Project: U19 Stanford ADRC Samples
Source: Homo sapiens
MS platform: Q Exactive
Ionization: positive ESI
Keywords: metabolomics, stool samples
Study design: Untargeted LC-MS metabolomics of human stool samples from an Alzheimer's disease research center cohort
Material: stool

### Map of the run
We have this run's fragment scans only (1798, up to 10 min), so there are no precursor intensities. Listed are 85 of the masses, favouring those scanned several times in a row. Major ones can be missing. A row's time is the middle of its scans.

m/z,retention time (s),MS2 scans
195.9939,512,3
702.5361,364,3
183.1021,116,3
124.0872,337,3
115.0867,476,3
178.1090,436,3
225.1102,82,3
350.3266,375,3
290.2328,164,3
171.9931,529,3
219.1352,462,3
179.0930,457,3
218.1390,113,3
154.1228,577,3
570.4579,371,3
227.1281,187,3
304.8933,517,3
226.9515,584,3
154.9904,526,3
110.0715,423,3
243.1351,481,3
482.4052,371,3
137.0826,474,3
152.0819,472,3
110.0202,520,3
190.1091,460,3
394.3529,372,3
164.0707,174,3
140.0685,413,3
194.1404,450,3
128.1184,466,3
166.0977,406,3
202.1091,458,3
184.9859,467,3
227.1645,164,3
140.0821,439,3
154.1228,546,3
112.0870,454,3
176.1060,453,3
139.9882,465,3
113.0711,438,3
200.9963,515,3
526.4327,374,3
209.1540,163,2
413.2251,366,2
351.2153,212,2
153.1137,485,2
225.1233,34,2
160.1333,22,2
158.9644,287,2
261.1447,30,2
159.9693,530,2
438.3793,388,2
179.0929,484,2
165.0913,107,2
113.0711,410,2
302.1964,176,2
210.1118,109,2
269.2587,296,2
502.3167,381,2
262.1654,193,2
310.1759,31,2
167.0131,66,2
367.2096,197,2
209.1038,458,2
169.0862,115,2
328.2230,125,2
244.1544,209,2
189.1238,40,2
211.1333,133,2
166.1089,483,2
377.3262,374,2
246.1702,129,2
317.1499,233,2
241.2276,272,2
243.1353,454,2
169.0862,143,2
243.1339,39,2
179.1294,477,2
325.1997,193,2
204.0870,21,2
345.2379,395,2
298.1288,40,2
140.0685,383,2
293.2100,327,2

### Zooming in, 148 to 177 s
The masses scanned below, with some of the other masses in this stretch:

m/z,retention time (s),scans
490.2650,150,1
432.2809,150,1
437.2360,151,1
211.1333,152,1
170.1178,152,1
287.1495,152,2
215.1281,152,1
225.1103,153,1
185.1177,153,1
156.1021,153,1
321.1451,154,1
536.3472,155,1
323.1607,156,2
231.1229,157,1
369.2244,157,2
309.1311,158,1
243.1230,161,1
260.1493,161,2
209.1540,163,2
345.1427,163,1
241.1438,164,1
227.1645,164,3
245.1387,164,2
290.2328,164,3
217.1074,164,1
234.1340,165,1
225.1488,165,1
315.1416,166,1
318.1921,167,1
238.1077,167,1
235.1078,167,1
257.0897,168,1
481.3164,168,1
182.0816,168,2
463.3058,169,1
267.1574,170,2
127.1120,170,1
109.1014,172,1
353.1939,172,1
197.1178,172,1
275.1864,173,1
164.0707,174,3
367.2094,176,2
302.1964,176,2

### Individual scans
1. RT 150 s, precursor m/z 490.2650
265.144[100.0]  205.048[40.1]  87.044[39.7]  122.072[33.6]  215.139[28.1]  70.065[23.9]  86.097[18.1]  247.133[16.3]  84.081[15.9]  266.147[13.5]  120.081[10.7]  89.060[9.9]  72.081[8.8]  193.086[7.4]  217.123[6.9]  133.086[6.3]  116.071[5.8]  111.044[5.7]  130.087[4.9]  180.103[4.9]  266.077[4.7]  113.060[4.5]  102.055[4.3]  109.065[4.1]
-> Tentative composition C23H40NO10+. Estimated probability 0.81.
Peak formulas, by exact mass:
- 265.144 C15H21O4+
- 247.133 C15H19O3+
- 217.123 C14H17O2+
- 193.086 C11H13O3+
- 180.103 C10H14NO2+
- 133.086 C6H13O3+
- 113.060 C6H9O2+
- 111.044 C6H7O2+
- 109.065 C7H9O+
- 89.060 C4H9O2+
- 87.044 C4H7O2+

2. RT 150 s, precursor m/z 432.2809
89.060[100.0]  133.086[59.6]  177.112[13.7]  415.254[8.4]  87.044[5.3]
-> [M+NH4]+ of C18H38O10, probably Nonaethylene glycol, OCCOCCOCCOCCOCCOCCOCCOCCOCCO. Estimated probability 0.88. Likely class: Organooxygen compounds.
Candidates for C18H38O10 [M+NH4]+, with the chance of each:
- 88% Nonaethylene glycol, OCCOCCOCCOCCOCCOCCOCCOCCOCCO
- 12% none of these
Peak formulas, by exact mass:
- 415.254 C18H39O10+ (loss of NH3)
- 177.112 C8H17O4+ from *CCOCCOCCOCCO
- 133.086 C6H13O3+ from *CCOCCOCCO
- 89.060 C4H9O2+ from *CCOCCO
- 87.044 C4H7O2+

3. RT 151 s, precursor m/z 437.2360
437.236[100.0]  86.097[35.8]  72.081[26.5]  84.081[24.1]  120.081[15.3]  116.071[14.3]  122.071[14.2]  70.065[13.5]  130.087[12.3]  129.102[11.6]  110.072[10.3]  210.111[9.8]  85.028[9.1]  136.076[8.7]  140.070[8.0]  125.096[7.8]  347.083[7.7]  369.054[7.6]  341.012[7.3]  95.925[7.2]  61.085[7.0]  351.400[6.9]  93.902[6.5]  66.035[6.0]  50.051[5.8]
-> Elutes with scan 2, and together they fit one molecule, C18H38O10, as [M+NH4]+ there and [M+Na]+ here. Going by this scan only: Low-mass fragments fit 136.076 C8H10NO+, 130.087 C6H12NO2+, 129.102 C6H13N2O+, 125.096 C8H13O+, 122.071 C6H8N3+, 120.081 C8H10N+, 116.071 C5H10NO2+, 110.072 C5H8N3+, 86.097 C5H12N+, 85.028 C4H5O2+, 84.081 C5H10N+, 72.081 C4H10N+, 70.065 C4H8N+. Often a marker: 136.076 (tyrosine immonium), 120.081 (phenylalanine immonium), 110.072 (histidine immonium); isomers are possible.

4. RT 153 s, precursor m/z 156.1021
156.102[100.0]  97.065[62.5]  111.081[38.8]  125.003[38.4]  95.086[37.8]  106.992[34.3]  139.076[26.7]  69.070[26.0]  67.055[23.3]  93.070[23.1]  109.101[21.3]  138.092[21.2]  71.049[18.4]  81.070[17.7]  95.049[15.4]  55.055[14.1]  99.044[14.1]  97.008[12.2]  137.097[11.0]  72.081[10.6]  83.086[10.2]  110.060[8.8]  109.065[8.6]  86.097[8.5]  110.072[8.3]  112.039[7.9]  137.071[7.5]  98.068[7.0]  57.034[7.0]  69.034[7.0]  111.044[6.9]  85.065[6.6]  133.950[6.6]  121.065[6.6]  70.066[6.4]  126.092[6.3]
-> Likely formula C8H13NO2 ([M+H]+, ion C8H14NO2+). Estimated probability 0.76.
Peak formulas, by exact mass:
- 156.102 C8H14NO2+ (precursor)
- 139.076 C8H11O2+ (loss of NH3)
- 138.092 C8H12NO+ (loss of H2O)
- 126.092 C7H12NO+ (loss of CH2O)
- 121.065 C8H9O+ (loss of H2O + NH3)
- 112.039 C5H6NO2+ (loss of C3H8)
- 111.081 C7H11O+ (loss of CH3NO)
- 111.044 C6H7O2+ (loss of C2H7N)
- 110.060 C6H8NO+ (loss of C2H6O)
- 109.065 C7H9O+ (loss of CH5NO)
- 99.044 C5H7O2+ (loss of C3H7N)
- 97.065 C6H9O+ (loss of C2H5NO)
- 95.086 C7H11+ (loss of CH3NO2)
- 95.049 C6H7O+ (loss of C2H7NO)
- 93.070 C7H9+ (loss of CH5NO2)
- 86.097 C5H12N+ (loss of C3H2O2)
- 85.065 C5H9O+ (loss of C3H5NO)
- 83.086 C6H11+ (loss of C2H3NO2)
- 81.070 C6H9+ (loss of C2H5NO2)
- 72.081 C4H10N+ (loss of C4H4O2)
- 71.049 C4H7O+ (loss of C4H7NO)
- 70.066 C4H8N+ (loss of C4H6O2)
- 69.070 C5H9+ (loss of C3H5NO2)
- 69.034 C4H5O+ (loss of C4H9NO)
- 67.055 C5H7+ (loss of C3H7NO2)
- 57.034 C3H5O+ (loss of C5H9NO)
- 55.055 C4H7+ (loss of C4H7NO2)

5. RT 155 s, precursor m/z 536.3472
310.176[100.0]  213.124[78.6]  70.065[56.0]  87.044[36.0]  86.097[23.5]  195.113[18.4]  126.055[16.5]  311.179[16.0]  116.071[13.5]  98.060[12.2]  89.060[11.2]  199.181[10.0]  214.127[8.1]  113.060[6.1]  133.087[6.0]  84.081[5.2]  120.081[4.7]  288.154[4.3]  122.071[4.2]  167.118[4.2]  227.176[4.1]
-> Likely formula C27H45N5O6 ([M+H]+, ion C27H46N5O6+). Estimated probability 0.71. Likely class: Polypeptides.
Peak formulas, by exact mass:
- 310.176 C15H24N3O4+
- 227.176 C12H23N2O2+
- 213.124 C10H17N2O3+
- 199.181 C11H23N2O+
- 195.113 C10H15N2O2+
- 167.118 C9H15N2O+
- 126.055 C6H8NO2+
- 122.071 C6H8N3+
- 120.081 C8H10N+
- 116.071 C5H10NO2+
- 113.060 C6H9O2+
- 98.060 C5H8NO+
- 87.044 C4H7O2+
- 86.097 C5H12N+
- 84.081 C5H10N+
- 70.065 C4H8N+

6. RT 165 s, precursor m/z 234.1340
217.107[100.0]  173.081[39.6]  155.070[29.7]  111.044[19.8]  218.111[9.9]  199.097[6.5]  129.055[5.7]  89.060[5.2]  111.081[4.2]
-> The ion is C10H20NO5+. Estimated probability 1.00.
Peak formulas, by exact mass:
- 217.107 C10H17O5+ (loss of NH3)
- 199.097 C10H15O4+ (loss of H2O + NH3)
- 173.081 C8H13O4+ (loss of C2H7NO)
- 155.070 C8H11O3+
- 129.055 C6H9O3+ (loss of C4H11NO2)
- 111.081 C7H11O+ (loss of C3H9NO4)
- 111.044 C6H7O2+
- 89.060 C4H9O2+ (loss of C6H11NO3)

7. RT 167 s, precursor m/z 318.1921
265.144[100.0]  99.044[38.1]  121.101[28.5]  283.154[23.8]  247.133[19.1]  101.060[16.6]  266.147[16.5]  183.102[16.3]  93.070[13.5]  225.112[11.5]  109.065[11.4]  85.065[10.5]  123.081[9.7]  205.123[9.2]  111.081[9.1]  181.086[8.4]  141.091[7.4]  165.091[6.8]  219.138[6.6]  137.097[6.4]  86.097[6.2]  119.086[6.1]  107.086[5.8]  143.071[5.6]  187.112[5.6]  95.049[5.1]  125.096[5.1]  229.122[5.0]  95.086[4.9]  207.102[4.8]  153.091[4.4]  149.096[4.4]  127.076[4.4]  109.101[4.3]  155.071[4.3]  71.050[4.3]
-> Likely formula C15H24O6 ([M+NH4]+, ion C15H28NO6+). Estimated probability 0.99.
Peak formulas, by exact mass:
- 283.154 C15H23O5+ (loss of H2O + NH3)
- 265.144 C15H21O4+ (loss of 2 H2O + NH3)
- 247.133 C15H19O3+
- 229.122 C15H17O2+
- 225.112 C12H17O4+
- 219.138 C14H19O2+
- 207.102 C12H15O3+
- 205.123 C13H17O2+
- 187.112 C13H15O+
- 183.102 C10H15O3+ (loss of C5H13NO3)
- 165.091 C10H13O2+
- 155.071 C8H11O3+ (loss of C7H17NO3)
- 153.091 C9H13O2+ (loss of C6H15NO4)
- 149.096 C10H13O+
- 143.071 C7H11O3+ (loss of C8H17NO3)
- 141.091 C8H13O2+ (loss of C7H15NO4)
- 137.097 C9H13O+ (loss of C6H15NO5)
- 127.076 C7H11O2+ (loss of C8H17NO4)
- 125.096 C8H13O+ (loss of C7H15NO5)
- 123.081 C8H11O+ (loss of C7H17NO5)
- 121.101 C9H13+ (loss of C6H15NO6)
- 119.086 C9H11+
- 111.081 C7H11O+
- 109.101 C8H13+
- 109.065 C7H9O+
- 107.086 C8H11+
- 101.060 C5H9O2+
- 99.044 C5H7O2+
- 95.086 C7H11+
- 95.049 C6H7O+
- 93.070 C7H9+
- 85.065 C5H9O+
- 71.050 C4H7O+

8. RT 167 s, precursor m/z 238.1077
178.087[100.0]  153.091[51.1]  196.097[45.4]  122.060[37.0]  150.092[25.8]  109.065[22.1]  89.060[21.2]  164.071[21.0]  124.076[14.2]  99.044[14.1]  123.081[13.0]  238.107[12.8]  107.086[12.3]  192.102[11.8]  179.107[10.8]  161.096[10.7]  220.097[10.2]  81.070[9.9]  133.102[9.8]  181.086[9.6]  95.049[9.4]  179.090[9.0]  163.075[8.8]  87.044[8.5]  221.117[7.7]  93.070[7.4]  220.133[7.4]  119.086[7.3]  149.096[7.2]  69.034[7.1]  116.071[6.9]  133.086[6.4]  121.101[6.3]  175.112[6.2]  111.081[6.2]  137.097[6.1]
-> Likely formula C12H15NO4 ([M+H]+, ion C12H16NO4+). Estimated probability 0.93.
Candidates for C12H15NO4 [M+H]+, with the chance of each:
- 13% CC(=O)Nc1cc(CC(C)C(=O)O)ccc1O (in silico)
- 87% none of these
Peak formulas, by exact mass:
- 238.107 C12H16NO4+ (precursor)
- 220.097 C12H14NO3+ (loss of H2O)
- 196.097 C10H14NO3+ (loss of C2H2O)
- 192.102 C11H14NO2+ (loss of CH2O2)
- 181.086 C10H13O3+ (loss of C2H3NO)
- 179.107 C11H15O2+ (loss of CHNO2)
- 178.087 C10H12NO2+ (loss of C2H4O2)
- 164.071 C9H10NO2+ (loss of C3H6O2)
- 163.075 C10H11O2+ (loss of C2H5NO2)
- 161.096 C11H13O+ (loss of CH3NO3)
- 153.091 C9H13O2+ (loss of C3H3NO2)
- 150.092 C9H12NO+ (loss of C3H4O3)
- 149.096 C10H13O+ (loss of C2H3NO3)
- 137.097 C9H13O+ (loss of C3H3NO3)
- 133.102 C10H13+ (loss of C2H3NO4)
- 133.086 C6H13O3+ (loss of C6H3NO)
- 124.076 C7H10NO+ (loss of C5H6O3)
- 123.081 C8H11O+ (loss of C4H5NO3)
- 122.060 C7H8NO+ (loss of C5H8O3)
- 121.101 C9H13+ (loss of C3H3NO4)
- 119.086 C9H11+ (loss of C3H5NO4)
- 116.071 C5H10NO2+ (loss of C7H6O2)
- 111.081 C7H11O+ (loss of C5H5NO3)
- 109.065 C7H9O+ (loss of C5H7NO3)
- 107.086 C8H11+ (loss of C4H5NO4)
- 99.044 C5H7O2+ (loss of C7H9NO2)
- 95.049 C6H7O+ (loss of C6H9NO3)
- 93.070 C7H9+ (loss of C5H7NO4)
- 89.060 C4H9O2+ (loss of C8H7NO2)
- 87.044 C4H7O2+ (loss of C8H9NO2)
- 81.070 C6H9+ (loss of C6H7NO4)
- 69.034 C4H5O+ (loss of C8H11NO3)

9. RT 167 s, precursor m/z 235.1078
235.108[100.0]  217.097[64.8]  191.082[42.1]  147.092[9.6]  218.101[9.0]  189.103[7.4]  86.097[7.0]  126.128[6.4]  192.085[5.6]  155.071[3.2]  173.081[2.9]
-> [M+H]+ of C12H14N2O3; best candidate, uncertain: 4-(2-hydroxyethyl)-6,7-dimethyl-1H-quinoxaline-2,3-dione, Cc1cc2[nH]c(=O)c(=O)n(CCO)c2cc1C. Estimated probability 0.53.
Candidates for C12H14N2O3 [M+H]+, with the chance of each:
- 53% 4-(2-hydroxyethyl)-6,7-dimethyl-1H-quinoxaline-2,3-dione, Cc1cc2[nH]c(=O)c(=O)n(CCO)c2cc1C
- 47% none of these
Peak formulas, by exact mass:
- 235.108 C12H15N2O3+ (precursor)
- 217.097 C12H13N2O2+ (loss of H2O)
- 191.082 C10H11N2O2+ (loss of C2H4O)
- 189.103 C11H13N2O+ (loss of CH2O2)
- 155.071 C8H11O3+ (loss of C4H4N2)
- 147.092 C9H11N2+ (loss of C3H4O3)

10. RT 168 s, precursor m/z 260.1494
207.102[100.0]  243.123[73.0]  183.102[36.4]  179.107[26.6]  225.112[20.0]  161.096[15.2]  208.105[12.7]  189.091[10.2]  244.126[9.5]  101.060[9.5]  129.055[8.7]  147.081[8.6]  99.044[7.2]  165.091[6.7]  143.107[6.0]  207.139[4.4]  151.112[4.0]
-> Likely formula C12H18O5 ([M+NH4]+, ion C12H22NO5+). Estimated probability 0.99.
Peak formulas, by exact mass:
- 243.123 C12H19O5+ (loss of NH3)
- 225.112 C12H17O4+ (loss of H2O + NH3)
- 207.102 C12H15O3+ (loss of 2 H2O + NH3)
- 189.091 C12H13O2+
- 183.102 C10H15O3+ (loss of C2H7NO2)
- 179.107 C11H15O2+
- 165.091 C10H13O2+
- 161.096 C11H13O+
- 151.112 C10H15O+ (loss of C2H7NO4)
- 147.081 C10H11O+
- 143.107 C8H15O2+ (loss of C4H7NO3)
- 129.055 C6H9O3+ (loss of C6H13NO2)
- 101.060 C5H9O2+ (loss of C7H13NO3)
- 99.044 C5H7O2+ (loss of C7H15NO3)

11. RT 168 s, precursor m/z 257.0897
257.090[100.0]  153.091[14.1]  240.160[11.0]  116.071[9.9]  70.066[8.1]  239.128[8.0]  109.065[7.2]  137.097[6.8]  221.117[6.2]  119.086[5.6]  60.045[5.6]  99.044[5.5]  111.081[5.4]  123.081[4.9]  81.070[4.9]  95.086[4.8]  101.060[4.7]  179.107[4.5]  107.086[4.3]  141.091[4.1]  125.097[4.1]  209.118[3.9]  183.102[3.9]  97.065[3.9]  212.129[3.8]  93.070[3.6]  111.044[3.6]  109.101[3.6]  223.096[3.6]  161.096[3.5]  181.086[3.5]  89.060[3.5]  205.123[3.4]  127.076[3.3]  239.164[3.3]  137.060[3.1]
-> Comes out with scan 9, and together they fit one molecule, C12H14N2O3, as [M+H]+ there and [M+Na]+ here. That would make the ion C12H14N2NaO3+.
Peak formulas, by exact mass:
- 257.090 C12H14N2NaO3+ (precursor)
- 183.102 C11H14NNa+•
- 181.086 C10H13O3+ (loss of C2HN2Na)
- 161.096 C11H13O+ (loss of CHN2NaO2)
- 153.091 C9H13O2+ (loss of C3HN2NaO)
- 141.091 C8H13O2+ (loss of C4HN2NaO)
- 137.097 C9H13O+ (loss of C3HN2NaO2)
- 137.060 C8H9O2+ (loss of C4H5N2NaO)
- 127.076 C7H11O2+ (loss of C5H3N2NaO)
- 125.097 C8H13O+ (loss of C4HN2NaO2)
- 123.081 C8H11O+ (loss of C4H3N2NaO2)
- 119.086 C9H11+ (loss of C3H3N2NaO3)
- 116.071 C5H10NO2+ (loss of C7H4NNaO)
- 111.081 C7H11O+ (loss of C5H3N2NaO2)
- 111.044 C6H7O2+ (loss of C6H7N2NaO)
- 109.101 C8H13+ (loss of C4HN2NaO3)
- 109.065 C7H9O+ (loss of C5H5N2NaO2)
- 107.086 C8H11+ (loss of C4H3N2NaO3)
- 101.060 C5H9O2+ (loss of C7H5N2NaO)
- 99.044 C5H7O2+ (loss of C7H7N2NaO)
- 97.065 C6H9O+ (loss of C6H5N2NaO2)
- 95.086 C7H11+ (loss of C5H3N2NaO3)
- 93.070 C7H9+ (loss of C5H5N2NaO3)
- 81.070 C6H9+ (loss of C6H5N2NaO3)
- 70.066 C4H8N+ (loss of C8H6NNaO3)
- 60.045 C2H6NO+ (loss of C10H8NNaO2)

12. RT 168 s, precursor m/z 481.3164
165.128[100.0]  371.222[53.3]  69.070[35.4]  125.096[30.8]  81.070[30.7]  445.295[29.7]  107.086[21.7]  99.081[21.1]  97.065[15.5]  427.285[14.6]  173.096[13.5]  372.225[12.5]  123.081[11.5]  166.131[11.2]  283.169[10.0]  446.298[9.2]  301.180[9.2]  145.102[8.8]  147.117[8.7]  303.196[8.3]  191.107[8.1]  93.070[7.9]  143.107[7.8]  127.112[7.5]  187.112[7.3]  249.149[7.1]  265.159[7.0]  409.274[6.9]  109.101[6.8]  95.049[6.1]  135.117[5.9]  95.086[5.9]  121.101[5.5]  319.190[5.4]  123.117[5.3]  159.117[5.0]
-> [M+H]+ of C27H44O7, probably Ecdysterone, CC(C)(O)CCC(O)C(C)(O)C1CCC2(O)C3=CC(=O)C4CC(O)C(O)CC4(C)C3CCC12C. Estimated probability 0.75. Likely class: Steroids and steroid derivatives.
Candidates for C27H44O7 [M+H]+, with the chance of each:
- 75% Ecdysterone, CC(C)(O)CCC(O)C(C)(O)C1CCC2(O)C3=CC(=O)C4CC(O)C(O)CC4(C)C3CCC12C
- 3% CC(C)(O)CCC(O)C(C)(O)C1CCC(=O)C23CC(=O)C4CC(O)C(O)CC4(C)C2CCC13C
- 22% none of these
Peak formulas, by exact mass:
- 445.295 C27H41O5+ (loss of 2 H2O)
- 427.285 C27H39O4+ (loss of 3 H2O)
- 409.274 C27H37O3+
- 319.190 C19H27O4+ from *C1CCC2(O)C3=CC(=O)C4CC(O)C(O)CC4(C)C3CCC12C
- 303.196 C19H27O3+ (loss of C8H18O4)
- 249.149 C15H21O3+
- 191.107 C12H15O2+
- 187.112 C13H15O+
- 173.096 C12H13O+
- 165.128 C11H17O+
- 159.117 C12H15+
- 147.117 C11H15+
- 145.102 C11H13+
- 143.107 C8H15O2+
- 135.117 C10H15+
- 127.112 C8H15O+
- 125.096 C8H13O+
- 123.117 C9H15+
- 123.081 C8H11O+
- 121.101 C9H13+
- 109.101 C8H13+
- 107.086 C8H11+
- 99.081 C6H11O+
- 97.065 C6H9O+
- 95.086 C7H11+
- 95.049 C6H7O+
- 93.070 C7H9+
- 81.070 C6H9+
- 69.070 C5H9+

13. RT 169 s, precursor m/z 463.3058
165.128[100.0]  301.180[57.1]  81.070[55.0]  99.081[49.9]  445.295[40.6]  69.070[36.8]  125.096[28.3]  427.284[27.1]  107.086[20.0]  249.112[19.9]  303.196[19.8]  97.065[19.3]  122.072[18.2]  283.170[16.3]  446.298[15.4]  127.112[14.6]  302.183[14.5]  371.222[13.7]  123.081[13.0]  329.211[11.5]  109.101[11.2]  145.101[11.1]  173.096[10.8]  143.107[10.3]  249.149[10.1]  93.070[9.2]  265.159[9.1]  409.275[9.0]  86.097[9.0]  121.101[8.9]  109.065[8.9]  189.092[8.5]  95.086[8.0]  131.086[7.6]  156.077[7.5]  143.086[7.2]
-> Elutes with scan 12, and the two masses fit one molecule, C27H44O7, as [M+H]+ there and [M+H-H2O]+ here. The ion is then C27H43O6+.
Peak formulas, by exact mass:
- 445.295 C27H41O5+ (loss of H2O)
- 427.284 C27H39O4+ (loss of 2 H2O)
- 409.275 C27H37O3+ (loss of 3 H2O)
- 329.211 C21H29O3+ (loss of C6H14O3)
- 303.196 C19H27O3+ (loss of C8H16O3)
- 301.180 C19H25O3+ (loss of C8H18O3)
- 249.149 C15H21O3+
- 249.112 C14H17O4+
- 189.092 C12H13O2+
- 173.096 C12H13O+
- 165.128 C11H17O+
- 145.101 C11H13+
- 143.107 C8H15O2+
- 143.086 C11H11+
- 131.086 C10H11+
- 127.112 C8H15O+
- 125.096 C8H13O+
- 123.081 C8H11O+
- 121.101 C9H13+
- 109.101 C8H13+
- 109.065 C7H9O+
- 107.086 C8H11+
- 99.081 C6H11O+
- 97.065 C6H9O+
- 95.086 C7H11+
- 93.070 C7H9+
- 81.070 C6H9+
- 69.070 C5H9+

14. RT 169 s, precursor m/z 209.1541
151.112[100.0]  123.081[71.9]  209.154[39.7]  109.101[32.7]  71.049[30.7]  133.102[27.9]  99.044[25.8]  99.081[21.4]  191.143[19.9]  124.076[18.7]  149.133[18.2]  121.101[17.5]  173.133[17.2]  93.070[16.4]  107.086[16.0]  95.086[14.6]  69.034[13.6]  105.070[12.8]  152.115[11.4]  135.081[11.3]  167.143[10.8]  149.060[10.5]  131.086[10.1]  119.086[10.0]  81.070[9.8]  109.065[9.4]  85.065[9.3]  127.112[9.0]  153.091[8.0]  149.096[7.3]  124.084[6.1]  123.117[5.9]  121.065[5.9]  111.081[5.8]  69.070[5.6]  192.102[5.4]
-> The ion is C13H21O2+. Estimated probability 1.00.
Peak formulas, by exact mass:
- 209.154 C13H21O2+ (precursor)
- 191.143 C13H19O+ (loss of H2O)
- 173.133 C13H17+ (loss of 2 H2O)
- 167.143 C11H19O+ (loss of C2H2O)
- 153.091 C9H13O2+ (loss of C4H8)
- 151.112 C10H15O+ (loss of C3H6O)
- 149.133 C11H17+ (loss of C2H4O2)
- 149.096 C10H13O+ (loss of C3H8O)
- 135.081 C9H11O+ (loss of C4H10O)
- 133.102 C10H13+ (loss of C3H8O2)
- 131.086 C10H11+
- 127.112 C8H15O+ (loss of C5H6O)
- 123.117 C9H15+ (loss of C4H6O2)
- 123.081 C8H11O+ (loss of C5H10O)
- 121.101 C9H13+ (loss of C4H8O2)
- 121.065 C8H9O+ (loss of C5H12O)
- 119.086 C9H11+ (loss of C4H10O2)
- 111.081 C7H11O+ (loss of C6H10O)
- 109.101 C8H13+ (loss of C5H8O2)
- 109.065 C7H9O+ (loss of C6H12O)
- 107.086 C8H11+ (loss of C5H10O2)
- 105.070 C8H9+ (loss of C5H12O2)
- 99.081 C6H11O+ (loss of C7H10O)
- 99.044 C5H7O2+ (loss of C8H14)
- 95.086 C7H11+ (loss of C6H10O2)
- 93.070 C7H9+ (loss of C6H12O2)
- 85.065 C5H9O+ (loss of C8H12O)
- 81.070 C6H9+ (loss of C7H12O2)
- 71.049 C4H7O+ (loss of C9H14O)
- 69.070 C5H9+ (loss of C8H12O2)
- 69.034 C4H5O+ (loss of C9H16O)

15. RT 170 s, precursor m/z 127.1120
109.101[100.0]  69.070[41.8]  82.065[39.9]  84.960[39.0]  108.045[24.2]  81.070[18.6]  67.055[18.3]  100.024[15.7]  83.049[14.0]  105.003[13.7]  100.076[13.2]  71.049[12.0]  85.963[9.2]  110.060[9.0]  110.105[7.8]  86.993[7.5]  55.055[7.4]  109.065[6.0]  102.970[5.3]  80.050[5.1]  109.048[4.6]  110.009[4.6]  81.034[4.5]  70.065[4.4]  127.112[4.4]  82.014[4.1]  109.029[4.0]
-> Likely formula C8H14O ([M+H]+, ion C8H15O+). Estimated probability 0.80.
Candidates for C8H14O [M+H]+, with the chance of each:
- 16% sulcatone, CC(=O)CCC=C(C)C
- 16% 5-Octen-2-one, CCC=CCCC(C)=O
- 5% 5-Methyl-5-hepten-2-one, CC=C(C)CCC(C)=O
- 63% none of these
Peak formulas, by exact mass:
- 127.112 C8H15O+ (precursor)
- 109.101 C8H13+ (loss of H2O)
- 83.049 C5H7O+ (loss of C3H8)
- 81.070 C6H9+ (loss of C2H6O)
- 71.049 C4H7O+ (loss of C4H8)
- 69.070 C5H9+ (loss of C3H6O)
- 67.055 C5H7+ (loss of C3H8O)
- 55.055 C4H7+ (loss of C4H8O)

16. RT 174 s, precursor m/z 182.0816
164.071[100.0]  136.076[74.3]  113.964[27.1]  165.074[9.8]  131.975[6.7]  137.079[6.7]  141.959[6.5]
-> Likely formula C9H11NO3 ([M+H]+, ion C9H12NO3+). Estimated probability 0.90.
Peak formulas, by exact mass:
- 164.071 C9H10NO2+ (loss of H2O)
- 136.076 C8H10NO+ (loss of CH2O2)

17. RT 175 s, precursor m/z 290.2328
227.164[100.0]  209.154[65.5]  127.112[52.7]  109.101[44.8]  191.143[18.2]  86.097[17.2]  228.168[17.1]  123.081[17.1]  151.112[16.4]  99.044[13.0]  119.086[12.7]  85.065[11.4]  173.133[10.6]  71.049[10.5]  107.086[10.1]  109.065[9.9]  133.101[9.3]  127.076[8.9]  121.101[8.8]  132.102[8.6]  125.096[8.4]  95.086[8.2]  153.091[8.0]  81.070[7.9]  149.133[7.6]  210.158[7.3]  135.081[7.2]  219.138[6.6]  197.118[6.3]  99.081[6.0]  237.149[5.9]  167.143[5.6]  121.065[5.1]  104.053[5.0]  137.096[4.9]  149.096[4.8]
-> Likely formula C15H28O4 ([M+NH4]+, ion C15H32NO4+). Estimated probability 0.84.
Peak formulas, by exact mass:
- 227.164 C13H23O3+
- 209.154 C13H21O2+
- 191.143 C13H19O+
- 173.133 C13H17+
- 153.091 C9H13O2+
- 151.112 C10H15O+
- 149.133 C11H17+
- 149.096 C10H13O+
- 137.096 C9H13O+
- 135.081 C9H11O+
- 133.101 C10H13+
- 127.112 C8H15O+ (loss of C7H17NO3)
- 127.076 C7H11O2+
- 125.096 C8H13O+
- 123.081 C8H11O+
- 121.101 C9H13+
- 121.065 C8H9O+
- 119.086 C9H11+
- 109.101 C8H13+
- 109.065 C7H9O+
- 107.086 C8H11+
- 99.081 C6H11O+ (loss of C9H21NO3)
- 99.044 C5H7O2+
- 95.086 C7H11+
- 85.065 C5H9O+
- 81.070 C6H9+
- 71.049 C4H7O+

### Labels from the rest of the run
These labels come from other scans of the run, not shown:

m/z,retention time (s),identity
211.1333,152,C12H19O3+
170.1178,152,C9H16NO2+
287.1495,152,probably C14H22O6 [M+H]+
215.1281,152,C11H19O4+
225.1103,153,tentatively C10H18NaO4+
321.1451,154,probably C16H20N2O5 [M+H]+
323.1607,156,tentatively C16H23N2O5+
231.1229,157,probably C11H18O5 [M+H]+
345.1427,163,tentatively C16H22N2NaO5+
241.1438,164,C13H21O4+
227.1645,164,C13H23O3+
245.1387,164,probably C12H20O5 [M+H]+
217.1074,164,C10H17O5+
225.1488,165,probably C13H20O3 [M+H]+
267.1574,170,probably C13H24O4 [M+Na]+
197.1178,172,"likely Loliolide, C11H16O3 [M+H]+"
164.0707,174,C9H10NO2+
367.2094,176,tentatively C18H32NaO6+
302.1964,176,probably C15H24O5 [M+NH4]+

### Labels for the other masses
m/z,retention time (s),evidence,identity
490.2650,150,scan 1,tentatively C23H40NO10+
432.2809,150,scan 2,"likely Nonaethylene glycol, C18H38O10 [M+NH4]+, usually a lab contaminant"
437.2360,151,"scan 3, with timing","probably [M+Na]+ of the molecule that gives 432.2809 (likely Nonaethylene glycol), usually a lab contaminant"
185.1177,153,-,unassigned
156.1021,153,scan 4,probably C8H13NO2 [M+H]+
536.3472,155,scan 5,probably C27H45N5O6 [M+H]+
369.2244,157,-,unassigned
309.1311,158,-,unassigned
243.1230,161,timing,probably [M+H]+ of the molecule that gives 260.1493 (C12H18O5)
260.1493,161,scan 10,probably C12H18O5 [M+NH4]+
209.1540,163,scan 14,C13H21O2+
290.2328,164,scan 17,probably C15H28O4 [M+NH4]+
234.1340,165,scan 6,C10H20NO5+
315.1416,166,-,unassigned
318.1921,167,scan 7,probably C15H24O6 [M+NH4]+
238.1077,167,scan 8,probably C12H15NO4 [M+H]+
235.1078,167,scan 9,"tentatively 4-(2-hydroxyethyl)-6,7-dimethyl-1H-quinoxaline-2,3-dione, C12H14N2O3 [M+H]+"
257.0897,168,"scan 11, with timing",probably [M+Na]+ of the molecule that gives 235.1078 (C12H14N2O3)
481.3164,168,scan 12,"likely Ecdysterone, C27H44O7 [M+H]+"
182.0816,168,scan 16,probably C9H11NO3 [M+H]+
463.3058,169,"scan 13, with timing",probably [M+H-H2O]+ of the molecule that gives 481.3164 (likely Ecdysterone)
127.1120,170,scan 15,probably C8H14O [M+H]+
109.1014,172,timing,probably [M+H-H2O]+ of the molecule that gives 127.1120 (C8H14O)
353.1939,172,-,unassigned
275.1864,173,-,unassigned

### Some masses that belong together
- At 150 s, 2 masses probably come from one molecule, likely Nonaethylene glycol (C18H38O10), usually a lab contaminant: 432.2809 [M+NH4]+ and 437.2360 [M+Na]+.
- At 161 s, 2 masses probably come from one molecule, C12H18O5: 260.1493 [M+NH4]+ and 243.1230 [M+H]+.
- At 167 s, 2 masses probably come from one molecule, tentatively 4-(2-hydroxyethyl)-6,7-dimethyl-1H-quinoxaline-2,3-dione (C12H14N2O3): 235.1078 [M+H]+ and 257.0897 [M+Na]+.
- At 168 s, 2 masses probably come from one molecule, likely Ecdysterone (C27H44O7): 481.3164 [M+H]+ and 463.3058 [M+H-H2O]+.
- At 170 s, 2 masses probably come from one molecule, C8H14O: 127.1120 [M+H]+ and 109.1014 [M+H-H2O]+.